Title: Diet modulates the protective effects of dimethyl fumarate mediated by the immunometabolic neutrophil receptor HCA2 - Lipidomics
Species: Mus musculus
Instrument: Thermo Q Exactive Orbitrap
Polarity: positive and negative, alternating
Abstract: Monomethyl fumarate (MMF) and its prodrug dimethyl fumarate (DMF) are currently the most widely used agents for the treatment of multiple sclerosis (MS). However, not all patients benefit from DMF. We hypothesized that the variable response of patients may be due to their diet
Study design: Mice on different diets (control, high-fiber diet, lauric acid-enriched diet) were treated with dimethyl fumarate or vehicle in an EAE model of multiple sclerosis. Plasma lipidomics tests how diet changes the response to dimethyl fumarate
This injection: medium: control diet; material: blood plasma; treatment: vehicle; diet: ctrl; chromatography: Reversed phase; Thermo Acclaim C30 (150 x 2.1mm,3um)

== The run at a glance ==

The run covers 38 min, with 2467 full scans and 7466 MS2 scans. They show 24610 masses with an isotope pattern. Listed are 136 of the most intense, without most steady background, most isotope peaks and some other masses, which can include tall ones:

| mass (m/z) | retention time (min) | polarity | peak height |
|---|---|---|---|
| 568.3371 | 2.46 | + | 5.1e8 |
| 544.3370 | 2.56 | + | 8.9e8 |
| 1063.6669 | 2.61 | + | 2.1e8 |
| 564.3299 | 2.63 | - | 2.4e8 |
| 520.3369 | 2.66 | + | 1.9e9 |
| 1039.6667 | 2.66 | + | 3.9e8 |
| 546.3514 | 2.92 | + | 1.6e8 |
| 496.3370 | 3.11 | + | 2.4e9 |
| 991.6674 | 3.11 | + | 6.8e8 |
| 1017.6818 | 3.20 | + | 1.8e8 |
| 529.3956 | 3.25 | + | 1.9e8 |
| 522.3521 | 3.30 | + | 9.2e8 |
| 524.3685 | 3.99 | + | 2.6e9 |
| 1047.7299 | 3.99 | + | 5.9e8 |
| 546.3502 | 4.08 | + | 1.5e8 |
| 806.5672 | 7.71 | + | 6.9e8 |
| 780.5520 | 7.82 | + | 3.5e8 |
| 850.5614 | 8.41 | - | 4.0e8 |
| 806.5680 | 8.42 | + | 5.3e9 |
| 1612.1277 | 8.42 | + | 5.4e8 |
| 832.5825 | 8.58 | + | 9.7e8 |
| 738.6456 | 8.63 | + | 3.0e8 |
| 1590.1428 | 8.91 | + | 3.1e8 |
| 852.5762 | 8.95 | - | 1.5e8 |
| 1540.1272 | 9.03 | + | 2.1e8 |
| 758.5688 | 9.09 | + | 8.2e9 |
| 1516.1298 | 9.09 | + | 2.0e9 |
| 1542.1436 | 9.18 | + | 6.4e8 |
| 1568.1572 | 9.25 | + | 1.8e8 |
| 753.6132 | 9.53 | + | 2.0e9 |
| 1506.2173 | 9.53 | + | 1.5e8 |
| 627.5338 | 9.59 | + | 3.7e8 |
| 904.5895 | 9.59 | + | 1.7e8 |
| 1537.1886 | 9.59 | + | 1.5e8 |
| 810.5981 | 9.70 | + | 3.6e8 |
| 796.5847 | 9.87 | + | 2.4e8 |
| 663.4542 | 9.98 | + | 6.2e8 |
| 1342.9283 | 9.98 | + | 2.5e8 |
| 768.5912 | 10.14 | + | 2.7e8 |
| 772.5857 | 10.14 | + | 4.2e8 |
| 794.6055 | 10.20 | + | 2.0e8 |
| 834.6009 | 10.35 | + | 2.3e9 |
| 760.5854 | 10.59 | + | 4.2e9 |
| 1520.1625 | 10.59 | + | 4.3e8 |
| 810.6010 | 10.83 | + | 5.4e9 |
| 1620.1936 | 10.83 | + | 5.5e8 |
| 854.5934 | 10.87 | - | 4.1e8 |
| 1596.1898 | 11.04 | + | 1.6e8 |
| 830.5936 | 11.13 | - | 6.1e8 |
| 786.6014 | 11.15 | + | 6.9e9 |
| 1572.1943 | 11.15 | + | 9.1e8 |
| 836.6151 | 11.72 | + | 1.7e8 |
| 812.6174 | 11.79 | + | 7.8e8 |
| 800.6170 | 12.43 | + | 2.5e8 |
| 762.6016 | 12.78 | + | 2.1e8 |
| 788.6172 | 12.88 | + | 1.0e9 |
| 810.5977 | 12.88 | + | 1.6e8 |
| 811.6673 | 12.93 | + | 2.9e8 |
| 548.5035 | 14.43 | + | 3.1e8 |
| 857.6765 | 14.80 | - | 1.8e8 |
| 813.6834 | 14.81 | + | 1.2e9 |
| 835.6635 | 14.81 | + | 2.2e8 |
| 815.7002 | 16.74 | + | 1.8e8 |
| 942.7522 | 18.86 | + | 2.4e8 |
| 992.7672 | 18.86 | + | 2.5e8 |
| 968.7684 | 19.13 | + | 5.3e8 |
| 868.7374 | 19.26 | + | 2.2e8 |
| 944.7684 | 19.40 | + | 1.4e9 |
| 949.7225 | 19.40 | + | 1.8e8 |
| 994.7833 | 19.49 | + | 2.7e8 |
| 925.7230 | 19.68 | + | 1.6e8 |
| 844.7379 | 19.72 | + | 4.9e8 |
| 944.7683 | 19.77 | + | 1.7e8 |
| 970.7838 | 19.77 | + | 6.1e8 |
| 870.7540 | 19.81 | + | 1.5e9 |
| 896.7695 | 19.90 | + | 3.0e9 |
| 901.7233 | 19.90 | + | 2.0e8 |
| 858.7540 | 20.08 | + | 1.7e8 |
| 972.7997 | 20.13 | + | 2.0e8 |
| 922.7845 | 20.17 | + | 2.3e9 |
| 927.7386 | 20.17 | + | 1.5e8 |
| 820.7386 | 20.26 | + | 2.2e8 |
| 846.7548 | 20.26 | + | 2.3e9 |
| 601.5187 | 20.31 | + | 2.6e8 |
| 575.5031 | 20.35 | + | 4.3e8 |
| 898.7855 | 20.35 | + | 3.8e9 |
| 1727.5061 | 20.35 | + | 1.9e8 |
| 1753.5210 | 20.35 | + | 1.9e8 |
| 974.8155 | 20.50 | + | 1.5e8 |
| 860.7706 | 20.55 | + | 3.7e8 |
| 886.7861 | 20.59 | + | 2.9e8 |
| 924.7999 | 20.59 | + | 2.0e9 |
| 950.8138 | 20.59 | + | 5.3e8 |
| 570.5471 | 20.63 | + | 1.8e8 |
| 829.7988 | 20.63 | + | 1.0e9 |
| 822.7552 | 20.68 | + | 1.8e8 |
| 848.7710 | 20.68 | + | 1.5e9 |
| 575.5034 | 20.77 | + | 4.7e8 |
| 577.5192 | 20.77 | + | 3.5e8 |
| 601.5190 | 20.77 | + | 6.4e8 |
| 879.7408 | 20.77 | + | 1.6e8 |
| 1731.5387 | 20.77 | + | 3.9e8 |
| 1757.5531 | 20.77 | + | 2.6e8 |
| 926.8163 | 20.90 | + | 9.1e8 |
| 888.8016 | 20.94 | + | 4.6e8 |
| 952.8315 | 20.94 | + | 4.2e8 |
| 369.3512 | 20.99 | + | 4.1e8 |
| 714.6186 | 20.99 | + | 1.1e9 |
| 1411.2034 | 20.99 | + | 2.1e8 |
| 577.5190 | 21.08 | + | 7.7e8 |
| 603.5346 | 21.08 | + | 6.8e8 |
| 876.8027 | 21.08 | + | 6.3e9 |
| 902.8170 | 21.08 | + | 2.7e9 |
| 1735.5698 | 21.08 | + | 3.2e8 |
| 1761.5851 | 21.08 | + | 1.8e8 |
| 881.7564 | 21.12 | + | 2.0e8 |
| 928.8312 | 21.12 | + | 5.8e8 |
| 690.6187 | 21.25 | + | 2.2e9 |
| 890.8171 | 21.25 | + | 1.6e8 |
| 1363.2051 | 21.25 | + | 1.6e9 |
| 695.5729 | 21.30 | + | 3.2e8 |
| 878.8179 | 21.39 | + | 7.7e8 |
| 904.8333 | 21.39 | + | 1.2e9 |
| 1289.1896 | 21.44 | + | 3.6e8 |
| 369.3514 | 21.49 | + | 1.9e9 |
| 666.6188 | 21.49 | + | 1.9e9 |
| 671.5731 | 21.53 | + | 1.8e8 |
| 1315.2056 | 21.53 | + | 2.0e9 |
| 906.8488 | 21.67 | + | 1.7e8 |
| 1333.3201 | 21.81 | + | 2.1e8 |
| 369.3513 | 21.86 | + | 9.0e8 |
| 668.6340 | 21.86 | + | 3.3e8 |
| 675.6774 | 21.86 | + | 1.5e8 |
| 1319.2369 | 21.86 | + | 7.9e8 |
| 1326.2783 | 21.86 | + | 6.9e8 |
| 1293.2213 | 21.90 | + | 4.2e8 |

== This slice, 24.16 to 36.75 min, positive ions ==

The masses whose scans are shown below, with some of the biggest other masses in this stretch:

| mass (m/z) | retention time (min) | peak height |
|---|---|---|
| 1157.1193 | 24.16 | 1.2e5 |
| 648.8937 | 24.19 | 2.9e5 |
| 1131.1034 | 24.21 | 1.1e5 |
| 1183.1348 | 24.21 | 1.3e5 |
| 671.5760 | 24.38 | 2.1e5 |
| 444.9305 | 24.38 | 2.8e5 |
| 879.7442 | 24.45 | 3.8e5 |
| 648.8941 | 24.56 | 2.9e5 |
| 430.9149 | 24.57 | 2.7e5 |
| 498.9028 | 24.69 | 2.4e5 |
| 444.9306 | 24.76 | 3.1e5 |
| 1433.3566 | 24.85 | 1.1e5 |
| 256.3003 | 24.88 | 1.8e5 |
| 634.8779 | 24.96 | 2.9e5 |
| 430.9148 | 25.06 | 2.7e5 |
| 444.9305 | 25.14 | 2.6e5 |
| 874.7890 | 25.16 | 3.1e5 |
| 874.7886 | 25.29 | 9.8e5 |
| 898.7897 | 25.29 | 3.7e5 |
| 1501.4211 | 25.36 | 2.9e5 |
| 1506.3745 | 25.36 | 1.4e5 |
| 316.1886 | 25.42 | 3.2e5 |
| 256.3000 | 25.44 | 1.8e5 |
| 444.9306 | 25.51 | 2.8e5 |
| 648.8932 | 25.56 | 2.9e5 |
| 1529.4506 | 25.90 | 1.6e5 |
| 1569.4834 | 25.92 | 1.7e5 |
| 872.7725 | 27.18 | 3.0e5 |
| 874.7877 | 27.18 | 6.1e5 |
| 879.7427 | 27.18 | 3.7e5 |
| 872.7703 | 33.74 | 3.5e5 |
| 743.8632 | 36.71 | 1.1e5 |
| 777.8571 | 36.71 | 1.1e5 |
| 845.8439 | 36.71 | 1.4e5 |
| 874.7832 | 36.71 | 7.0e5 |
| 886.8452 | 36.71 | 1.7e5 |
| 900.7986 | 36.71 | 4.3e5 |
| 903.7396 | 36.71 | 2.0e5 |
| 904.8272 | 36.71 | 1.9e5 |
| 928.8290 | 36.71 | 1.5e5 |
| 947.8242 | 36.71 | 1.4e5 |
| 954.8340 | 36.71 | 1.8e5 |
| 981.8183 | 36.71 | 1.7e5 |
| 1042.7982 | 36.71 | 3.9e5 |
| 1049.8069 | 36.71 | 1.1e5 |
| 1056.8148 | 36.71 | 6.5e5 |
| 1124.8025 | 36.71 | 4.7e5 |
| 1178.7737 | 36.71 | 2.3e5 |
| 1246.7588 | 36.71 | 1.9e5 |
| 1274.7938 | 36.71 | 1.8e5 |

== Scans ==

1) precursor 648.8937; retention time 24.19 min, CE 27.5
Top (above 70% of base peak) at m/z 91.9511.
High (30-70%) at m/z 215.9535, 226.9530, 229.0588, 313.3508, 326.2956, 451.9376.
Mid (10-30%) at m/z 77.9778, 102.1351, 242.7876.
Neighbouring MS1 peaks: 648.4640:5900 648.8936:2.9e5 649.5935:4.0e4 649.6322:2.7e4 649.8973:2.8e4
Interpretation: Likely inorganic or metal-containing ion.

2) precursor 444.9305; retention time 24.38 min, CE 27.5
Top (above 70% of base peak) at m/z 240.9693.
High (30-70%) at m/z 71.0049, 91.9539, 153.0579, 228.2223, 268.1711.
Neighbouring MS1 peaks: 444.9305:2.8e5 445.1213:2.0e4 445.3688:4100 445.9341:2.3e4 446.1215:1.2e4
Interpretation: Likely inorganic or metal-containing ion. A better scan would help confirm this.

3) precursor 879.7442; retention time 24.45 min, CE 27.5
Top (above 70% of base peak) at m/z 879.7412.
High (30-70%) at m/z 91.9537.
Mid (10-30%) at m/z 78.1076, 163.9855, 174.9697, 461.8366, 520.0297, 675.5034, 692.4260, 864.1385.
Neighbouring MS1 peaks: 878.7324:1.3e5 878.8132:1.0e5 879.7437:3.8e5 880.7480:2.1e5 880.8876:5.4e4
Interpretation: Composition C55H100NaO6+; not identified further. Another ion of the same compound would help confirm this. Some main peaks are unassigned, so the spectrum may be mixed.

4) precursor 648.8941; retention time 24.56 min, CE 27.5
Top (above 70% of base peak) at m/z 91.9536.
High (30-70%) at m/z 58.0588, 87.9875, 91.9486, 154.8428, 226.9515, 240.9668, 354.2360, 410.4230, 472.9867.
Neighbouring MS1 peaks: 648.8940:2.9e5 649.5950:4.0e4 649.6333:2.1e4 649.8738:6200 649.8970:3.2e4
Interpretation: Likely inorganic or metal-containing ion.

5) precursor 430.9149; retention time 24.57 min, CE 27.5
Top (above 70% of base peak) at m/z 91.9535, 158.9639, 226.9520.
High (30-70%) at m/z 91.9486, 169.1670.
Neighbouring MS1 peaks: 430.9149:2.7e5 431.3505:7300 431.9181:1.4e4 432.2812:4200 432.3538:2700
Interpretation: Likely salt cluster ion.

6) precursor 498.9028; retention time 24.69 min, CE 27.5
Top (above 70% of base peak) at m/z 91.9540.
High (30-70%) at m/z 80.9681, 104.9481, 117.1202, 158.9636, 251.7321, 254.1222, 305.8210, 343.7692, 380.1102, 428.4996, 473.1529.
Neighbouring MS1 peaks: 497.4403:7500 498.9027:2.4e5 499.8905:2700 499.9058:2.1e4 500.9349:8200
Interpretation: Likely salt cluster ion.

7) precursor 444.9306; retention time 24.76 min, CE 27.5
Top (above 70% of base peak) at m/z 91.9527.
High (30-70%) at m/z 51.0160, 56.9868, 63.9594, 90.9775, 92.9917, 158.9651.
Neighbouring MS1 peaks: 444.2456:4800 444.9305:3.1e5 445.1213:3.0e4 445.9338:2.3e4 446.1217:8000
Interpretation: Likely inorganic or metal-containing ion.

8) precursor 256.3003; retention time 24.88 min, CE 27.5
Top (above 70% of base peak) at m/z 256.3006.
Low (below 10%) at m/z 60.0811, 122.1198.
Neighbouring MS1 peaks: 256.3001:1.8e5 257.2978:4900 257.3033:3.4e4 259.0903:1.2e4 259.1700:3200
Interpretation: Composition C17H38N+; not identified further. A better scan would help confirm this.
Possible structures for C17H38N [M]+ (probability): Trimethyltetradecylammonium, CCCCCCCCCCCCCC[N+](C)(C)C: 43% | not listed: 57%
Peaks: 60.0811 C3H10N+ | 256.3006 C17H38N+ (precursor)

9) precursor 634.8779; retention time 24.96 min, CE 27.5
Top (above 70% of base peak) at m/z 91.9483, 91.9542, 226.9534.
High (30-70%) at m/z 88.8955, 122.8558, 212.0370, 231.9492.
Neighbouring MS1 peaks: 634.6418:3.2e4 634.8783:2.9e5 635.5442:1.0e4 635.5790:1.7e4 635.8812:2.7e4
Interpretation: Likely salt cluster ion.

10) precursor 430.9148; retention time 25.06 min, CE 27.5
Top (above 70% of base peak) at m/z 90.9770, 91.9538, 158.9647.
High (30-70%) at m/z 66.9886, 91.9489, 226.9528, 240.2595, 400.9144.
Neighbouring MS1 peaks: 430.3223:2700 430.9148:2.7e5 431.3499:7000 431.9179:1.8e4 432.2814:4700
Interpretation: Likely salt cluster ion.

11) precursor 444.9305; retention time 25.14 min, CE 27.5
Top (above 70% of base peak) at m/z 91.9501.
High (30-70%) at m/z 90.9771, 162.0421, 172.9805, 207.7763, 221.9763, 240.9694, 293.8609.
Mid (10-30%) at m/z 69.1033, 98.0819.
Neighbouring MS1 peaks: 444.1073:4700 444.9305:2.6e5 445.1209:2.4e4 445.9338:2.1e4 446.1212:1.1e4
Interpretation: Likely inorganic or metal-containing ion.

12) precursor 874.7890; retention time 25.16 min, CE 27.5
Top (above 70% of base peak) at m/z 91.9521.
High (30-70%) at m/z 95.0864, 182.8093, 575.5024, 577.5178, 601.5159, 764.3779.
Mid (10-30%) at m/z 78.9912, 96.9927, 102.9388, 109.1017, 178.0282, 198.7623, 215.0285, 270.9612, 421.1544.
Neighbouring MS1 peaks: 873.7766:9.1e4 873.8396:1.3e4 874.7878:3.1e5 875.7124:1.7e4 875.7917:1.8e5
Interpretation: Best ion formula, uncertain: C55H104NO6+.

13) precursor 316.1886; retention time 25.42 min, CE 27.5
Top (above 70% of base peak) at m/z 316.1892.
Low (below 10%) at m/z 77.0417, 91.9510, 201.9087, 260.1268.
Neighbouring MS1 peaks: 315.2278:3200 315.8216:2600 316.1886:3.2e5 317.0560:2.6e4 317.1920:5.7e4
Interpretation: Best ion formula, uncertain: C17H27NNaO3+.

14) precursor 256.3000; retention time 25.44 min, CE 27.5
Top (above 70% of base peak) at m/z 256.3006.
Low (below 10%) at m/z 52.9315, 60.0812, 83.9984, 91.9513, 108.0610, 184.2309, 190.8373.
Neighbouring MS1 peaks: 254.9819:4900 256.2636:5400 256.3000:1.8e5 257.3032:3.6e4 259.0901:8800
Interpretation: Composition C17H38N+; not identified further.

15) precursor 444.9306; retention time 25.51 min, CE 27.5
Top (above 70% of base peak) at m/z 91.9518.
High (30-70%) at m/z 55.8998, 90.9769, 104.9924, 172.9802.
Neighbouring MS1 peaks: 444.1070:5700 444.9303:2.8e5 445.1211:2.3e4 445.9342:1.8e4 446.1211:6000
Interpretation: Likely inorganic or metal-containing ion.

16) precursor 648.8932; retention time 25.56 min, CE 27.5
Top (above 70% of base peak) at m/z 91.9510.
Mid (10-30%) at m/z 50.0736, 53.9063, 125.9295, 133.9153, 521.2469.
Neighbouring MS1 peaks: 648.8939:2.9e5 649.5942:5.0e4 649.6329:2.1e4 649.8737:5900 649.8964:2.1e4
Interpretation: Likely inorganic or metal-containing ion.

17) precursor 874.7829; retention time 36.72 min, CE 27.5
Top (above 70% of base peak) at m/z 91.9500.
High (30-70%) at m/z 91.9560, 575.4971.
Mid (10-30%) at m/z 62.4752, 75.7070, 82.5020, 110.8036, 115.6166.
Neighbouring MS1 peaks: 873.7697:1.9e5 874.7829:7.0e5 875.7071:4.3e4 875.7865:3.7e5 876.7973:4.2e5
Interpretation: Best ion formula, uncertain: C55H104NO6+. Some main peaks are unassigned, so the spectrum may be mixed.

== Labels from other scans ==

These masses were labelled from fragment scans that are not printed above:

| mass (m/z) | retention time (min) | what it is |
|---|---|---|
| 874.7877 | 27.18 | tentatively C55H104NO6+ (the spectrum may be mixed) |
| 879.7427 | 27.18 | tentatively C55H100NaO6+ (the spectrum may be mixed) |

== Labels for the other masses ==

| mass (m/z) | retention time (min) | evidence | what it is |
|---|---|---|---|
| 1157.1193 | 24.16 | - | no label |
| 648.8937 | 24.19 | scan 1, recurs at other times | probably an inorganic or metal-containing ion (perhaps background, or a peak's tail) |
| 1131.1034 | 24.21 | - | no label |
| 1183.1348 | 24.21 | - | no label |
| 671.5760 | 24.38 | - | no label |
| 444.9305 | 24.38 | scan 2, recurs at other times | probably an inorganic or metal-containing ion (perhaps background, or a peak's tail) |
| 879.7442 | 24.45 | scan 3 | probably C55H100NaO6+ (the spectrum may be mixed) |
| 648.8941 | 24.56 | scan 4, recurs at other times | probably an inorganic or metal-containing ion (perhaps background, or a peak's tail) |
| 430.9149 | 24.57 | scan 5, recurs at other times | probably a salt cluster ion (perhaps background, or a peak's tail) |
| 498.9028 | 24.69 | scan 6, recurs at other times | probably a salt cluster ion (perhaps background, or a peak's tail) |
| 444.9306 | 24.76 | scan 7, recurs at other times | probably an inorganic or metal-containing ion (perhaps background, or a peak's tail) |
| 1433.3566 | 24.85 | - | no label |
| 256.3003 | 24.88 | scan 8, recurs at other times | probably C17H38N+ (perhaps background, or a peak's tail) |
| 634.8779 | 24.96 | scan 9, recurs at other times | probably a salt cluster ion (perhaps background, or a peak's tail) |
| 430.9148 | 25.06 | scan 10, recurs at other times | probably a salt cluster ion (perhaps background, or a peak's tail) |
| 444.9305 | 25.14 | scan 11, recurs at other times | probably an inorganic or metal-containing ion (perhaps background, or a peak's tail) |
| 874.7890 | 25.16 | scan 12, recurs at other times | tentatively C55H104NO6+ (perhaps background, or a peak's tail) |
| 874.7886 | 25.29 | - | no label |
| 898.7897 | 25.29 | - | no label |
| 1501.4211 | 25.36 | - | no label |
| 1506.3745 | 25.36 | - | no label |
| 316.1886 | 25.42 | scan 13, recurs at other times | tentatively C17H27NNaO3+ (perhaps background, or a peak's tail) |
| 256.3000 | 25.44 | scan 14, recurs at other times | probably C17H38N+ (perhaps background, or a peak's tail) |
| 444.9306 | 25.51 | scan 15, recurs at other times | probably an inorganic or metal-containing ion (perhaps background, or a peak's tail) |
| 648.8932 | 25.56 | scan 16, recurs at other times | probably an inorganic or metal-containing ion (perhaps background, or a peak's tail) |
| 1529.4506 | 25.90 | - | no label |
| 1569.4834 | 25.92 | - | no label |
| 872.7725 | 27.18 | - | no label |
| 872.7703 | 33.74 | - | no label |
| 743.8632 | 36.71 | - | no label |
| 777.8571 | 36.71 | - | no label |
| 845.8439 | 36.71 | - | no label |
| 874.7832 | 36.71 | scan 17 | tentatively C55H104NO6+ (the spectrum may be mixed) |
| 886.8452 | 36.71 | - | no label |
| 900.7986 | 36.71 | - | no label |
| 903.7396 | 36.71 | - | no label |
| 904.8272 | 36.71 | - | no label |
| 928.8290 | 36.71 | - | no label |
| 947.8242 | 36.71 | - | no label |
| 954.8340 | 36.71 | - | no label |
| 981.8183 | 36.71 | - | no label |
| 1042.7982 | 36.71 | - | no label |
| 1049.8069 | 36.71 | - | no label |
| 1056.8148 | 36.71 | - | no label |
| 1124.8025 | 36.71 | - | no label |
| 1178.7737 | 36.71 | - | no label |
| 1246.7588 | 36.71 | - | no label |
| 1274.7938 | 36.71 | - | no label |